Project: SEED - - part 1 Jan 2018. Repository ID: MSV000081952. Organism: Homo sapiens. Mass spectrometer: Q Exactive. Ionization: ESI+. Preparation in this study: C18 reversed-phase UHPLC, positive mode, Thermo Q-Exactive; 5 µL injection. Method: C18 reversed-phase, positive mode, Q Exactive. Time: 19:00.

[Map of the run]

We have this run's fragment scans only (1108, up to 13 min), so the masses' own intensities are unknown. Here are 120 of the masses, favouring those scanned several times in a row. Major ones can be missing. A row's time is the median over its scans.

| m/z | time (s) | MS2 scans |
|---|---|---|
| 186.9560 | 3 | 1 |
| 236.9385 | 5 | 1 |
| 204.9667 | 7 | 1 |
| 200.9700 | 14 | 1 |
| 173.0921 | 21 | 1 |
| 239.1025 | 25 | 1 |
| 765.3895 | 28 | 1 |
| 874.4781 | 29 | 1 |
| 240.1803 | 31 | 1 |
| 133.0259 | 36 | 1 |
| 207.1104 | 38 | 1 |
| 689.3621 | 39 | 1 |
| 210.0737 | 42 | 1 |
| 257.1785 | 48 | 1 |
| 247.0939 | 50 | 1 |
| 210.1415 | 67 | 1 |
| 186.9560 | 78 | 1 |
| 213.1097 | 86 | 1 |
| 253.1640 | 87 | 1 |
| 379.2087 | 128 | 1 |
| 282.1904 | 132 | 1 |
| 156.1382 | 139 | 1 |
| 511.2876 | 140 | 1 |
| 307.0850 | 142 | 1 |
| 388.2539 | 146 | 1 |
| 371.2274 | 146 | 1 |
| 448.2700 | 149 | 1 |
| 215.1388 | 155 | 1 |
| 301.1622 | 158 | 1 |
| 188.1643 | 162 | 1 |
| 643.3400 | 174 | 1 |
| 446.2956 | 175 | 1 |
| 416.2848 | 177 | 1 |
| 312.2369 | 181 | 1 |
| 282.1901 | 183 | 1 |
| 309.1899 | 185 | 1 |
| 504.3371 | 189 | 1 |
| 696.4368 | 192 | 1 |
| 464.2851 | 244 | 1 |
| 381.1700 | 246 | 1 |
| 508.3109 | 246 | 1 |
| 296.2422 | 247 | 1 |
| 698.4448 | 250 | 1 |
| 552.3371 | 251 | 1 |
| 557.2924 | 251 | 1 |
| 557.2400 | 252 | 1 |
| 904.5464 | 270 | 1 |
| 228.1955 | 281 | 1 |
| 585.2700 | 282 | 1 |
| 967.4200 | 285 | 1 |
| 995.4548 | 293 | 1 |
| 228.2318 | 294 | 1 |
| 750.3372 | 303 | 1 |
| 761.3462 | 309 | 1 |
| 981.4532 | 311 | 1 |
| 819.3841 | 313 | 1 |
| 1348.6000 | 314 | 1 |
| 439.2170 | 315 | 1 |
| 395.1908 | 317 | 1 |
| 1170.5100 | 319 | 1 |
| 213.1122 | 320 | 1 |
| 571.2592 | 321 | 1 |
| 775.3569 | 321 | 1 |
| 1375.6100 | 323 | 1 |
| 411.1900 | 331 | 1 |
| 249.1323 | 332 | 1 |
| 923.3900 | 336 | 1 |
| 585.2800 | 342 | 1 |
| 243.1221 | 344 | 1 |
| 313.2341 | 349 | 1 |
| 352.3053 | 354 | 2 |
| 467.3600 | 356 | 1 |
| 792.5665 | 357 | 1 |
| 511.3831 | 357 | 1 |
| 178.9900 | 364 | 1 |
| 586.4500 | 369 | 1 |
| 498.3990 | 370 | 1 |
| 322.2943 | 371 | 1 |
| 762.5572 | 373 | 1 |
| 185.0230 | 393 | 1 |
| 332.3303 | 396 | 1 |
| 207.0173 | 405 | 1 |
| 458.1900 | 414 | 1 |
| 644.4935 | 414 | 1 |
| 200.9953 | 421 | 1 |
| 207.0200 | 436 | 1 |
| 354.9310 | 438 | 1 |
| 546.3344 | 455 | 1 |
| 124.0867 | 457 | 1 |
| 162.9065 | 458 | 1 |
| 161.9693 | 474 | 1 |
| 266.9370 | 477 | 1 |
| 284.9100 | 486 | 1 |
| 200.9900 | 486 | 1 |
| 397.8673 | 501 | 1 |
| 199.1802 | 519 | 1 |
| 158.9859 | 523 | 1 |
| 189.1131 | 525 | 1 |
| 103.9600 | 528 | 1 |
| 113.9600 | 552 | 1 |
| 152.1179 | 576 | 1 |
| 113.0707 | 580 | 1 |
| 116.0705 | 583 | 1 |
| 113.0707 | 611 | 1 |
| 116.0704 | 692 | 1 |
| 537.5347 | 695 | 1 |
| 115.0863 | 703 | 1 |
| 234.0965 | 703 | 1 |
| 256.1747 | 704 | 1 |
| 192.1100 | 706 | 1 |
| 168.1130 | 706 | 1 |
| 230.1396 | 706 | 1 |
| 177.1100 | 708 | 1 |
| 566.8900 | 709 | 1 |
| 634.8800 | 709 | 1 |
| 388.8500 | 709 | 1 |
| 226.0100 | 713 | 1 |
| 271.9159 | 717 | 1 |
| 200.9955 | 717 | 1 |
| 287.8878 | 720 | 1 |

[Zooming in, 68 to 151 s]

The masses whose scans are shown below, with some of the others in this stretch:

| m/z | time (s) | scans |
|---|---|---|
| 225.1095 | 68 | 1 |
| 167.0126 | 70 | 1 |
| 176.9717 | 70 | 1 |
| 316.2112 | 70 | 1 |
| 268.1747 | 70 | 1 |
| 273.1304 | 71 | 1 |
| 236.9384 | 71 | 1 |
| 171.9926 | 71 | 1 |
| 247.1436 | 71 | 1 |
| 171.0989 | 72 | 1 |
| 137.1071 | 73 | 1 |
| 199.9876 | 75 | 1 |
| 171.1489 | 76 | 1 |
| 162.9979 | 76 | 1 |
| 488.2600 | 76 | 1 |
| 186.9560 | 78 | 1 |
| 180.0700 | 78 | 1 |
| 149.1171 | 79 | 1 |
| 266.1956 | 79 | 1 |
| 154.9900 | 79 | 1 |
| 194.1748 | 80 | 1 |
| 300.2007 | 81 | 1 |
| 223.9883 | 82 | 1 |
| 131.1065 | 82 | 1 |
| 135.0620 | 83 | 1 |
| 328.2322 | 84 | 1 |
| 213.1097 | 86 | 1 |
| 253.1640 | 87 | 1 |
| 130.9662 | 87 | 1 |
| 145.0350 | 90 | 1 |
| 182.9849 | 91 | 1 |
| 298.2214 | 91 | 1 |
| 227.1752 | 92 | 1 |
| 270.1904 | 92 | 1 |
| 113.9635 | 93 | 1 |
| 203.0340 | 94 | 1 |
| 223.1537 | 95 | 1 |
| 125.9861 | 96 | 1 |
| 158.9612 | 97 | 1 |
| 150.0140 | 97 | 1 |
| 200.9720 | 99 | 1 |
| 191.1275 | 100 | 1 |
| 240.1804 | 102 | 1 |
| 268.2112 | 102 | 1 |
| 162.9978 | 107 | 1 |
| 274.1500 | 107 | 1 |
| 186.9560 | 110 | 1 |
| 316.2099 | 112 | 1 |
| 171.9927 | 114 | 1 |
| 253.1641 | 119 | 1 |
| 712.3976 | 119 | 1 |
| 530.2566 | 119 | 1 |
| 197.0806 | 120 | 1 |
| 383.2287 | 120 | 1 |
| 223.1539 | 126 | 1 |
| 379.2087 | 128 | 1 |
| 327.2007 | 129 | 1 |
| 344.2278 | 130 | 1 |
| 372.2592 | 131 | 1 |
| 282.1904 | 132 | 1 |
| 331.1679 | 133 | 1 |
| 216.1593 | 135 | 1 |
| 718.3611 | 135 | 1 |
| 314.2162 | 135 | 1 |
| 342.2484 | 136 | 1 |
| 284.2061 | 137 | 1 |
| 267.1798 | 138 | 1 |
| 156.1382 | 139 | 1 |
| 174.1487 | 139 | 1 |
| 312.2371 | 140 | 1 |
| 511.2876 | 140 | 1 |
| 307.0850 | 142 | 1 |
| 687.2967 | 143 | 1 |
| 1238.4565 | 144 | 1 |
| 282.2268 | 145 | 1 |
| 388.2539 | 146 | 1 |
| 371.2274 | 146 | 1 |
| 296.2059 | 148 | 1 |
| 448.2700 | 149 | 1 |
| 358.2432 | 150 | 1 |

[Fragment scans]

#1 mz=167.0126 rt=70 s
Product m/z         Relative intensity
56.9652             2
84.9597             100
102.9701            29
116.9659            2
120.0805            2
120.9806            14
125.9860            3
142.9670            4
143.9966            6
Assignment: Reads as inorganic or metal-containing ion.

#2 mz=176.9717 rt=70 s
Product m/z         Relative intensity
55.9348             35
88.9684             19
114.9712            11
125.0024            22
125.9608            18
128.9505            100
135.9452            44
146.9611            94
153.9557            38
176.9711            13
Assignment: Reads as inorganic or metal-containing ion.

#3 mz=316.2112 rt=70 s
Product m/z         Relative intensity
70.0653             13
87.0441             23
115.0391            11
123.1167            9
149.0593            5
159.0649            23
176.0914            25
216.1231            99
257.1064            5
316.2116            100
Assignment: Tentatively COC(=O)CCC(=O)OCCN1C(C)(C)CC(O)CC1(C)C (C16H29NO5, [M+H]+).
Peak assignments: 70.0653 C4H8N+ | 87.0441 C4H7O2+ | 115.0391 C5H7O3+ | 123.1167 C9H15+ | 149.0593 C9H9O2+ | 159.0649 C7H11O4+ | 176.0914 C7H14NO4+ | 216.1231 C10H18NO4+ | 316.2116 C16H30NO5+ precursor
Ranked candidates for C16H29NO5 [M+H]+: COC(=O)CCC(=O)OCCN1C(C)(C)CC(O)CC1(C)C (62%) | C=C(CC(=O)OC)OOCCN1C(C)(C)CC(O)CC1(C)C (6%) | COC(=O)CCC(=O)OCCN1C(C)(C)CCC(O)C1(C)C (3%) | something else (29%)

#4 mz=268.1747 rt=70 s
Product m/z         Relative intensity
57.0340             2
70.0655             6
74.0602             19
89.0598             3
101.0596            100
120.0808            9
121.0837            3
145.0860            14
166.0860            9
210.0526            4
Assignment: Tentatively 2-[2-[2-(2-hydroxyethoxy)ethoxy]ethoxy]ethyl propanoate, CCC(=O)OCCOCCOCCOCCO (C11H22O6, [M+NH4]+).
Peak assignments: 101.0596 C5H9O2+ | 145.0860 C7H13O3+ | 166.0860 C9H12NO2+
Ranked candidates for C11H22O6 [M+NH4]+: 2-[2-[2-(2-hydroxyethoxy)ethoxy]ethoxy]ethyl propanoate, CCC(=O)OCCOCCOCCOCCO (67%) | something else (33%)

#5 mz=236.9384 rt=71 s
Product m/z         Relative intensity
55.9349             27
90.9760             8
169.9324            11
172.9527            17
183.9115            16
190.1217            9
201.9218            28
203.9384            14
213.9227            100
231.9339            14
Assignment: Reads as inorganic or metal-containing ion.

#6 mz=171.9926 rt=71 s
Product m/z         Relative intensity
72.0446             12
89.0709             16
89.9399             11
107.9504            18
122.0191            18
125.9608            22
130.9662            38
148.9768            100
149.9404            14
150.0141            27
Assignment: Reads as inorganic or metal-containing ion.

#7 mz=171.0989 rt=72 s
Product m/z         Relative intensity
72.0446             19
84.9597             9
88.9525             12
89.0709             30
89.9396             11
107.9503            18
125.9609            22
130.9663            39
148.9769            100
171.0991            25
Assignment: Ion formula C7H16NaO3+; adduct and structure open. Another ion of the same compound would help confirm this. Some main peaks are unassigned, so the spectrum may be mixed.

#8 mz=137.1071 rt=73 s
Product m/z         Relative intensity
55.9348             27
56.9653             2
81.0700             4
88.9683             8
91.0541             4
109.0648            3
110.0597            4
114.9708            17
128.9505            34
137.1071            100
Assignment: Best ion formula, uncertain: C8H13N2+. This spectrum alone may not be enough to confirm it.

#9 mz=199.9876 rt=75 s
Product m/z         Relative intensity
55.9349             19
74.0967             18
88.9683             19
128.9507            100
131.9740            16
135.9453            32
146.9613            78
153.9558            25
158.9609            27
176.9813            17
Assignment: Reads as inorganic or metal-containing ion.

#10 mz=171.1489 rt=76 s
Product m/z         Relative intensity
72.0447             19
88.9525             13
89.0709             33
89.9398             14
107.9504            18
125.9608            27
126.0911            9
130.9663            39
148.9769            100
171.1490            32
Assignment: Best ion formula, uncertain: C9H19N2O+. Some main peaks are unassigned, so the spectrum may be mixed.

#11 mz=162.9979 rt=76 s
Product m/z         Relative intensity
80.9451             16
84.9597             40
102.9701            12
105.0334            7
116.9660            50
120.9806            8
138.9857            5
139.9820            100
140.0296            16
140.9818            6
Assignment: Reads as inorganic or metal-containing ion. This scan alone may not settle the call.

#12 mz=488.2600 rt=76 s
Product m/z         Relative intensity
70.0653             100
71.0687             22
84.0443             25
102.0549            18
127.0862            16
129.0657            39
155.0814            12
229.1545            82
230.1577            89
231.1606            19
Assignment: Fragments with one fitting formula: 155.0814 C7H11N2O2+, 129.0657 C5H9N2O2+, 102.0549 C4H8NO2+, 84.0443 C4H6NO+, 70.0653 C4H8N+. Possible markers: 84.0443 (glutamate or glutamine fragment), 70.0653 (proline immonium). Formula: undetermined. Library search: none.

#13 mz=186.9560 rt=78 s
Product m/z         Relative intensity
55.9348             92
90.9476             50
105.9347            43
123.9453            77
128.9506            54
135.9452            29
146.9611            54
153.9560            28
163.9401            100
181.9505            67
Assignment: Reads as inorganic or metal-containing ion.

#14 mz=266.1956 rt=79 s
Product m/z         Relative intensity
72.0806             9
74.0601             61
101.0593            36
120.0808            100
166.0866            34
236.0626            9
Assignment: Best ion formula, uncertain: C12H28NO5+. This scan alone may not settle the call.
Peak assignments: 72.0806 C4H10N+ | 74.0601 C3H8NO+ | 101.0593 C5H9O2+ | 120.0808 C8H10N+

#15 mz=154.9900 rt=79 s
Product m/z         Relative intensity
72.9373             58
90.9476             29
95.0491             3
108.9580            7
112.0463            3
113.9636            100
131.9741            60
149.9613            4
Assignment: Reads as inorganic or metal-containing ion.

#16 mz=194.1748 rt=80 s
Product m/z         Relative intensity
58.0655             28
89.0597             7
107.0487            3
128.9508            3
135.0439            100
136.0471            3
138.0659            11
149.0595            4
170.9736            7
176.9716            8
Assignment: Formula: undetermined. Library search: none.

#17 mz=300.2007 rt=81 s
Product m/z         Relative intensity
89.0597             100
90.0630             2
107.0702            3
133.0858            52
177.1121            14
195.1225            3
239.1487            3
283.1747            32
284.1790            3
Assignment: Tentatively Hexaethylene glycol, OCCOCCOCCOCCOCCOCCO (C12H26O7, [M+NH4]+). Likely class: Organooxygen compounds.
Peak assignments: 89.0597 C4H9O2+ | 133.0858 C6H13O3+ | 283.1747 C12H27O7+ (loss of NH3)
Ranked candidates for C12H26O7 [M+NH4]+: Hexaethylene glycol, OCCOCCOCCOCCOCCOCCO (53%) | something else (47%)

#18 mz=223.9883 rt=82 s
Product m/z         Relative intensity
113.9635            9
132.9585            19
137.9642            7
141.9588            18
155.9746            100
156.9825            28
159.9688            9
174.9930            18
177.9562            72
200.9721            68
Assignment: Reads as inorganic or metal-containing ion.

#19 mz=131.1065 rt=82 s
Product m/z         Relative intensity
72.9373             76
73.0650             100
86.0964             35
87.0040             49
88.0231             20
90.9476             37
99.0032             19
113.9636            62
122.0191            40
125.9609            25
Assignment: Fragments with one fitting formula: 86.0964 C5H12N+, 73.0650 C4H9O+. Possible markers: 86.0964 (leucine or isoleucine immonium). Formula: undetermined. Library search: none.

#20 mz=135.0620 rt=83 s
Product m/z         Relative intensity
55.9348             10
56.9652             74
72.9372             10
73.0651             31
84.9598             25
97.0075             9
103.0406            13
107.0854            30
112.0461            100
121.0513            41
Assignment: Formula: undetermined. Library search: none.

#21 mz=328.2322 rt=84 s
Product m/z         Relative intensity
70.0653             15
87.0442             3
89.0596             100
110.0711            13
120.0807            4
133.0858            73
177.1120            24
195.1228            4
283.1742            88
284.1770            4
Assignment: Tentatively CCOCCOCCOCCOCCOCCOCCO (C14H30O7, [M+NH4]+). Likely class: Organooxygen compounds.
Peak assignments: 89.0596 C4H9O2+ | 133.0858 C6H13O3+ | 177.1120 C8H17O4+ | 195.1228 C8H19O5+ | 283.1742 C12H27O7+ (loss of C2H7N)
Ranked candidates for C14H30O7 [M+NH4]+: CCOCCOCCOCCOCCOCCOCCO (62%) | something else (38%)

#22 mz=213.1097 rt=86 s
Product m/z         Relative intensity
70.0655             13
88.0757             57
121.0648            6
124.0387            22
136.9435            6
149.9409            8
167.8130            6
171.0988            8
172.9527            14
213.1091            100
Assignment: Losses from the precursor: C2H2O to 171.0988. Fragments with one fitting formula: 88.0757 C4H10NO+, 70.0655 C4H8N+. Possible markers: 70.0655 (proline immonium). Formula: undetermined. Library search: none.

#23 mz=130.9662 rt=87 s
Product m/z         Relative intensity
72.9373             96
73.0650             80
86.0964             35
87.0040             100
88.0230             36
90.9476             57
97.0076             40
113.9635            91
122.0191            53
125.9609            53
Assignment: Reads as iron adduct ion (FeC2H5NO2+).

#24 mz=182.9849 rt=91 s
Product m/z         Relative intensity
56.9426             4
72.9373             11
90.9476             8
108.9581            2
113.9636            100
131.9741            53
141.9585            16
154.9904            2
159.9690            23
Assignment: Reads as inorganic or metal-containing ion.

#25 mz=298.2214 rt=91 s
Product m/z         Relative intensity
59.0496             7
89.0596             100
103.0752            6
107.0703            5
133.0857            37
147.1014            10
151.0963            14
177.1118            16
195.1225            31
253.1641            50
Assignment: Best ion formula, uncertain: C13H32NO6+.
Peak assignments: 59.0496 C3H7O+ | 89.0596 C4H9O2+ | 103.0752 C5H11O2+ | 107.0703 C4H11O3+ | 133.0857 C6H13O3+ | 147.1014 C7H15O3+ | 151.0963 C6H15O4+ | 195.1225 C8H19O5+ | 253.1641 C11H25O6+ (loss of C2H7N)

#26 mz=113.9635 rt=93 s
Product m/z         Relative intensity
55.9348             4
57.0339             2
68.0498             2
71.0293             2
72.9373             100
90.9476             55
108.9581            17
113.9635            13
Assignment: Reads as iron adduct ion (FeC2H4NO+).

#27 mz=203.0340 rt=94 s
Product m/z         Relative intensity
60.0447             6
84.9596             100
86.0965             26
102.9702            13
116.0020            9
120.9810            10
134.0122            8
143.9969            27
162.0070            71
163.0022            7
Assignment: Reads as calcium adduct ion (CaC5H11N2O4+).

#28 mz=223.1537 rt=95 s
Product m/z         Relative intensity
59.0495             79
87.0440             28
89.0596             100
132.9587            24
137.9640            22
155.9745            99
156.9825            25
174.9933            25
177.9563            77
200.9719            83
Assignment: Ion C10H23O5+, likely [M+H]+ of C10H22O5; structure open. Some main peaks are unassigned, so the spectrum may be mixed.

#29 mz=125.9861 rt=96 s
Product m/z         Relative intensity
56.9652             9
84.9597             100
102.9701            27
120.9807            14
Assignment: Reads as calcium adduct ion (CaC3H4NO2+).

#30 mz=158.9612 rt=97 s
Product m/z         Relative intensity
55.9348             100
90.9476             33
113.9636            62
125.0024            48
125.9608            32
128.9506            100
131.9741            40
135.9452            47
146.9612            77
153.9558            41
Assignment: Reads as inorganic or metal-containing ion.

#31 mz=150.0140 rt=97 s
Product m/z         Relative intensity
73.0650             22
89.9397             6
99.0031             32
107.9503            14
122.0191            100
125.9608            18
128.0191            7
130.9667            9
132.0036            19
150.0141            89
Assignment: Losses from the precursor: H2O to 132.0036, CO to 122.0191. Formula: undetermined. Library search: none.

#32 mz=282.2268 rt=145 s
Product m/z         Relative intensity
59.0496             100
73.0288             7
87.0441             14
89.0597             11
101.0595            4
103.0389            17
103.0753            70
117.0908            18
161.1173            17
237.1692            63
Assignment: Best ion formula, uncertain: C13H32NO5+. Likely class: Organooxygen compounds.
Peak assignments: 59.0496 C3H7O+ | 73.0288 C3H5O2+ | 87.0441 C4H7O2+ | 89.0597 C4H9O2+ | 101.0595 C5H9O2+ | 103.0389 C4H7O3+ | 103.0753 C5H11O2+ | 117.0908 C6H13O2+ | 237.1692 C11H25O5+ (loss of C2H7N)

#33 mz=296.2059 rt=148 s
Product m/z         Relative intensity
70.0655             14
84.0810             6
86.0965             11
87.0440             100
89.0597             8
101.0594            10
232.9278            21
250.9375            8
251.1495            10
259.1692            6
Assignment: Ion C13H30NO6+, likely [M+NH4]+ of C13H26O6; structure open. This scan alone may not settle the call.
Peak assignments: 87.0440 C4H7O2+ | 89.0597 C4H9O2+ | 101.0594 C5H9O2+ | 251.1495 C11H23O6+ (loss of C2H7N)

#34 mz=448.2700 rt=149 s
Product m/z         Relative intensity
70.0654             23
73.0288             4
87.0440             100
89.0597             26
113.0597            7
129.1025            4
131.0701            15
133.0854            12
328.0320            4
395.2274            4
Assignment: Fragments with one fitting formula: 131.0701 C6H11O3+, 113.0597 C6H9O2+, 89.0597 C4H9O2+, 87.0440 C4H7O2+, 70.0654 C4H8N+. Possible markers: 89.0597 (polyethylene glycol unit), 70.0654 (proline immonium). Ranked ion formulas (unconfirmed): C25H38NO6+, score 0.32. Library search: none.

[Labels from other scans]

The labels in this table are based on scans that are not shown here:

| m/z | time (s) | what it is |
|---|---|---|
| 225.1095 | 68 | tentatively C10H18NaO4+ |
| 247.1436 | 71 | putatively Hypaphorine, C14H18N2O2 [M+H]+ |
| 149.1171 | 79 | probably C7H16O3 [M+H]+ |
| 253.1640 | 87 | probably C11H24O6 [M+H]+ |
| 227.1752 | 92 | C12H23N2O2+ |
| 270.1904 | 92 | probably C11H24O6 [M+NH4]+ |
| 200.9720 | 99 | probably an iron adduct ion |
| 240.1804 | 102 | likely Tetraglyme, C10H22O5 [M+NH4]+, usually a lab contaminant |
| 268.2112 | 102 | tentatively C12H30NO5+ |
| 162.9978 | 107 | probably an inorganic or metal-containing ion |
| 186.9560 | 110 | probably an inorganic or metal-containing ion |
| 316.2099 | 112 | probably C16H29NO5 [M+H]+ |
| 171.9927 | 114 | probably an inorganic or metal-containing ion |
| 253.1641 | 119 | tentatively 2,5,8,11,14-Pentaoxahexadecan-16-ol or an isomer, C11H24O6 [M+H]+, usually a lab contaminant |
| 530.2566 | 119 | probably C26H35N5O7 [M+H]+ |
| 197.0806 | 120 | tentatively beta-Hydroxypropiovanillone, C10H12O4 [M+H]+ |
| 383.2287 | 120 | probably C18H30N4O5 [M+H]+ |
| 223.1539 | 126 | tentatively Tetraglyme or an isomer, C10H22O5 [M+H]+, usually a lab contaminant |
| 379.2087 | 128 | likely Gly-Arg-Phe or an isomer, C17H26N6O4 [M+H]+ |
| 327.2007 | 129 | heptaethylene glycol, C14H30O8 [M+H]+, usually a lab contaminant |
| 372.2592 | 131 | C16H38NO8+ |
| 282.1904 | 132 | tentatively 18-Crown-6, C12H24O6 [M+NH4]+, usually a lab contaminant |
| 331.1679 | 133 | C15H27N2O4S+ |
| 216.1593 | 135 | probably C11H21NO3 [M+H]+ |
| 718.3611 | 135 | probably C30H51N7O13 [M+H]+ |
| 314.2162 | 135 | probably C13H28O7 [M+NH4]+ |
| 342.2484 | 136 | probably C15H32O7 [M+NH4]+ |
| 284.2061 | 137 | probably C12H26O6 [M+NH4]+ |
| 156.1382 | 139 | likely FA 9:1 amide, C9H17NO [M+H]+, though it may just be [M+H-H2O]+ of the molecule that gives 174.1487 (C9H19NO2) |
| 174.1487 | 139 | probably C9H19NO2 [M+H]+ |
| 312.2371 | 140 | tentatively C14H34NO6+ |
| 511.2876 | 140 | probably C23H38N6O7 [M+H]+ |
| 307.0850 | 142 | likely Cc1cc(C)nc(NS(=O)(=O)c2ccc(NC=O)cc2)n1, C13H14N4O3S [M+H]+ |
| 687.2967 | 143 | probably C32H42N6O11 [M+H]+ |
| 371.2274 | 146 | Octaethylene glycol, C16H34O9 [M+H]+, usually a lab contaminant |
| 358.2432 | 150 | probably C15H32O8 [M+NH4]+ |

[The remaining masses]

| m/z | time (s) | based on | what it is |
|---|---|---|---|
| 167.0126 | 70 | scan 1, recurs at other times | probably an inorganic or metal-containing ion (perhaps background, or a peak's tail) |
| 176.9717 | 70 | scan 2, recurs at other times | probably an inorganic or metal-containing ion (perhaps background, or a peak's tail) |
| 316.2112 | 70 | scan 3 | tentatively COC(=O)CCC(=O)OCCN1C(C)(C)CC(O)CC1(C)C, C16H29NO5 [M+H]+, usually a lab contaminant |
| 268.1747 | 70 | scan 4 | tentatively 2-[2-[2-(2-hydroxyethoxy)ethoxy]ethoxy]ethyl propanoate, C11H22O6 [M+NH4]+, usually a lab contaminant |
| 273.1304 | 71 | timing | probably [M+Na]+ of the molecule that gives 268.1747 (C11H22O6), usually a lab contaminant |
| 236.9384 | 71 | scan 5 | probably an inorganic or metal-containing ion |
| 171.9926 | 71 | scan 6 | probably an inorganic or metal-containing ion |
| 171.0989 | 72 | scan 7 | probably C7H16NaO3+ (the spectrum may be mixed) |
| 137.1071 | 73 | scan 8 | tentatively C8H13N2+ |
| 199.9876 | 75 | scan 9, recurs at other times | probably an inorganic or metal-containing ion (perhaps background, or a peak's tail) |
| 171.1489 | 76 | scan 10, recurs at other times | tentatively C9H19N2O+ (the spectrum may be mixed) (perhaps background, or a peak's tail) |
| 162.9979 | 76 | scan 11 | probably an inorganic or metal-containing ion |
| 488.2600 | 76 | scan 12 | unknown |
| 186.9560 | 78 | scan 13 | probably an inorganic or metal-containing ion |
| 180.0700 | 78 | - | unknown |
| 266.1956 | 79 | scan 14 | tentatively C12H28NO5+ |
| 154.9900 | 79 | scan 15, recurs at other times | probably an inorganic or metal-containing ion (perhaps background, or a peak's tail) |
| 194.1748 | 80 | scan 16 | unknown |
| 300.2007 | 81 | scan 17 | tentatively Hexaethylene glycol, C12H26O7 [M+NH4]+, usually a lab contaminant |
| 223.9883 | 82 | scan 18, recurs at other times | probably an inorganic or metal-containing ion (perhaps background, or a peak's tail) |
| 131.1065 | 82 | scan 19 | unknown |
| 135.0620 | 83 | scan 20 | unknown |
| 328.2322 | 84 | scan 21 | tentatively CCOCCOCCOCCOCCOCCOCCO, C14H30O7 [M+NH4]+, usually a lab contaminant |
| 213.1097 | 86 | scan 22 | unknown |
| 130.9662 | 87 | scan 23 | probably an iron adduct ion |
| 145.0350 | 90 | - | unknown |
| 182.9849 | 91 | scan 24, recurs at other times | probably an inorganic or metal-containing ion (perhaps background, or a peak's tail) |
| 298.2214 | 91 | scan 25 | tentatively C13H32NO6+ |
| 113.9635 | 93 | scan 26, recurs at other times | probably an iron adduct ion (perhaps background, or a peak's tail) |
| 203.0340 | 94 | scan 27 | probably a calcium adduct ion |
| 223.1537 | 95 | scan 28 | probably C10H22O5 [M+H]+ (the spectrum may be mixed) |
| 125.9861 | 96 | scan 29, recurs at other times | probably a calcium adduct ion (perhaps background, or a peak's tail) |
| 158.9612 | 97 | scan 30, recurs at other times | probably an inorganic or metal-containing ion (perhaps background, or a peak's tail) |
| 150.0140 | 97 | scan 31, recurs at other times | unknown (perhaps background, or a peak's tail) |
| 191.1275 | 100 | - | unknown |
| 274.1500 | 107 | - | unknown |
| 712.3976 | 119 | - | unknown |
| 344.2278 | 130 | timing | probably [M+NH4]+ of the molecule that gives 327.2007 (heptaethylene glycol), usually a lab contaminant |
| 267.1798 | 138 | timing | probably [M+H]+ of the molecule that gives 284.2061 (C12H26O6) |
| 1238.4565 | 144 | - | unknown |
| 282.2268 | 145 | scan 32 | tentatively C13H32NO5+ |
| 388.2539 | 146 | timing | probably [M+NH4]+ of the molecule that gives 371.2274 (Octaethylene glycol), usually a lab contaminant |
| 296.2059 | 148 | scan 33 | probably C13H26O6 [M+NH4]+ |
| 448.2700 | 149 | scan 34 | unknown |

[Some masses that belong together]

- At 70 s, 2 masses probably come from one molecule, tentatively 2-[2-[2-(2-hydroxyethoxy)ethoxy]ethoxy]ethyl propanoate (C11H22O6), usually a lab contaminant: 268.1747 [M+NH4]+ and 273.1304 [M+Na]+.
- At 129 s, 2 masses probably come from one molecule, heptaethylene glycol (C14H30O8), usually a lab contaminant: 327.2007 [M+H]+ and 344.2278 [M+NH4]+.
- At 137 s, 2 masses probably come from one molecule, C12H26O6: 284.2061 [M+NH4]+ and 267.1798 [M+H]+.
- At 146 s, 2 masses probably come from one molecule, Octaethylene glycol (C16H34O9), usually a lab contaminant: 371.2274 [M+H]+ and 388.2539 [M+NH4]+.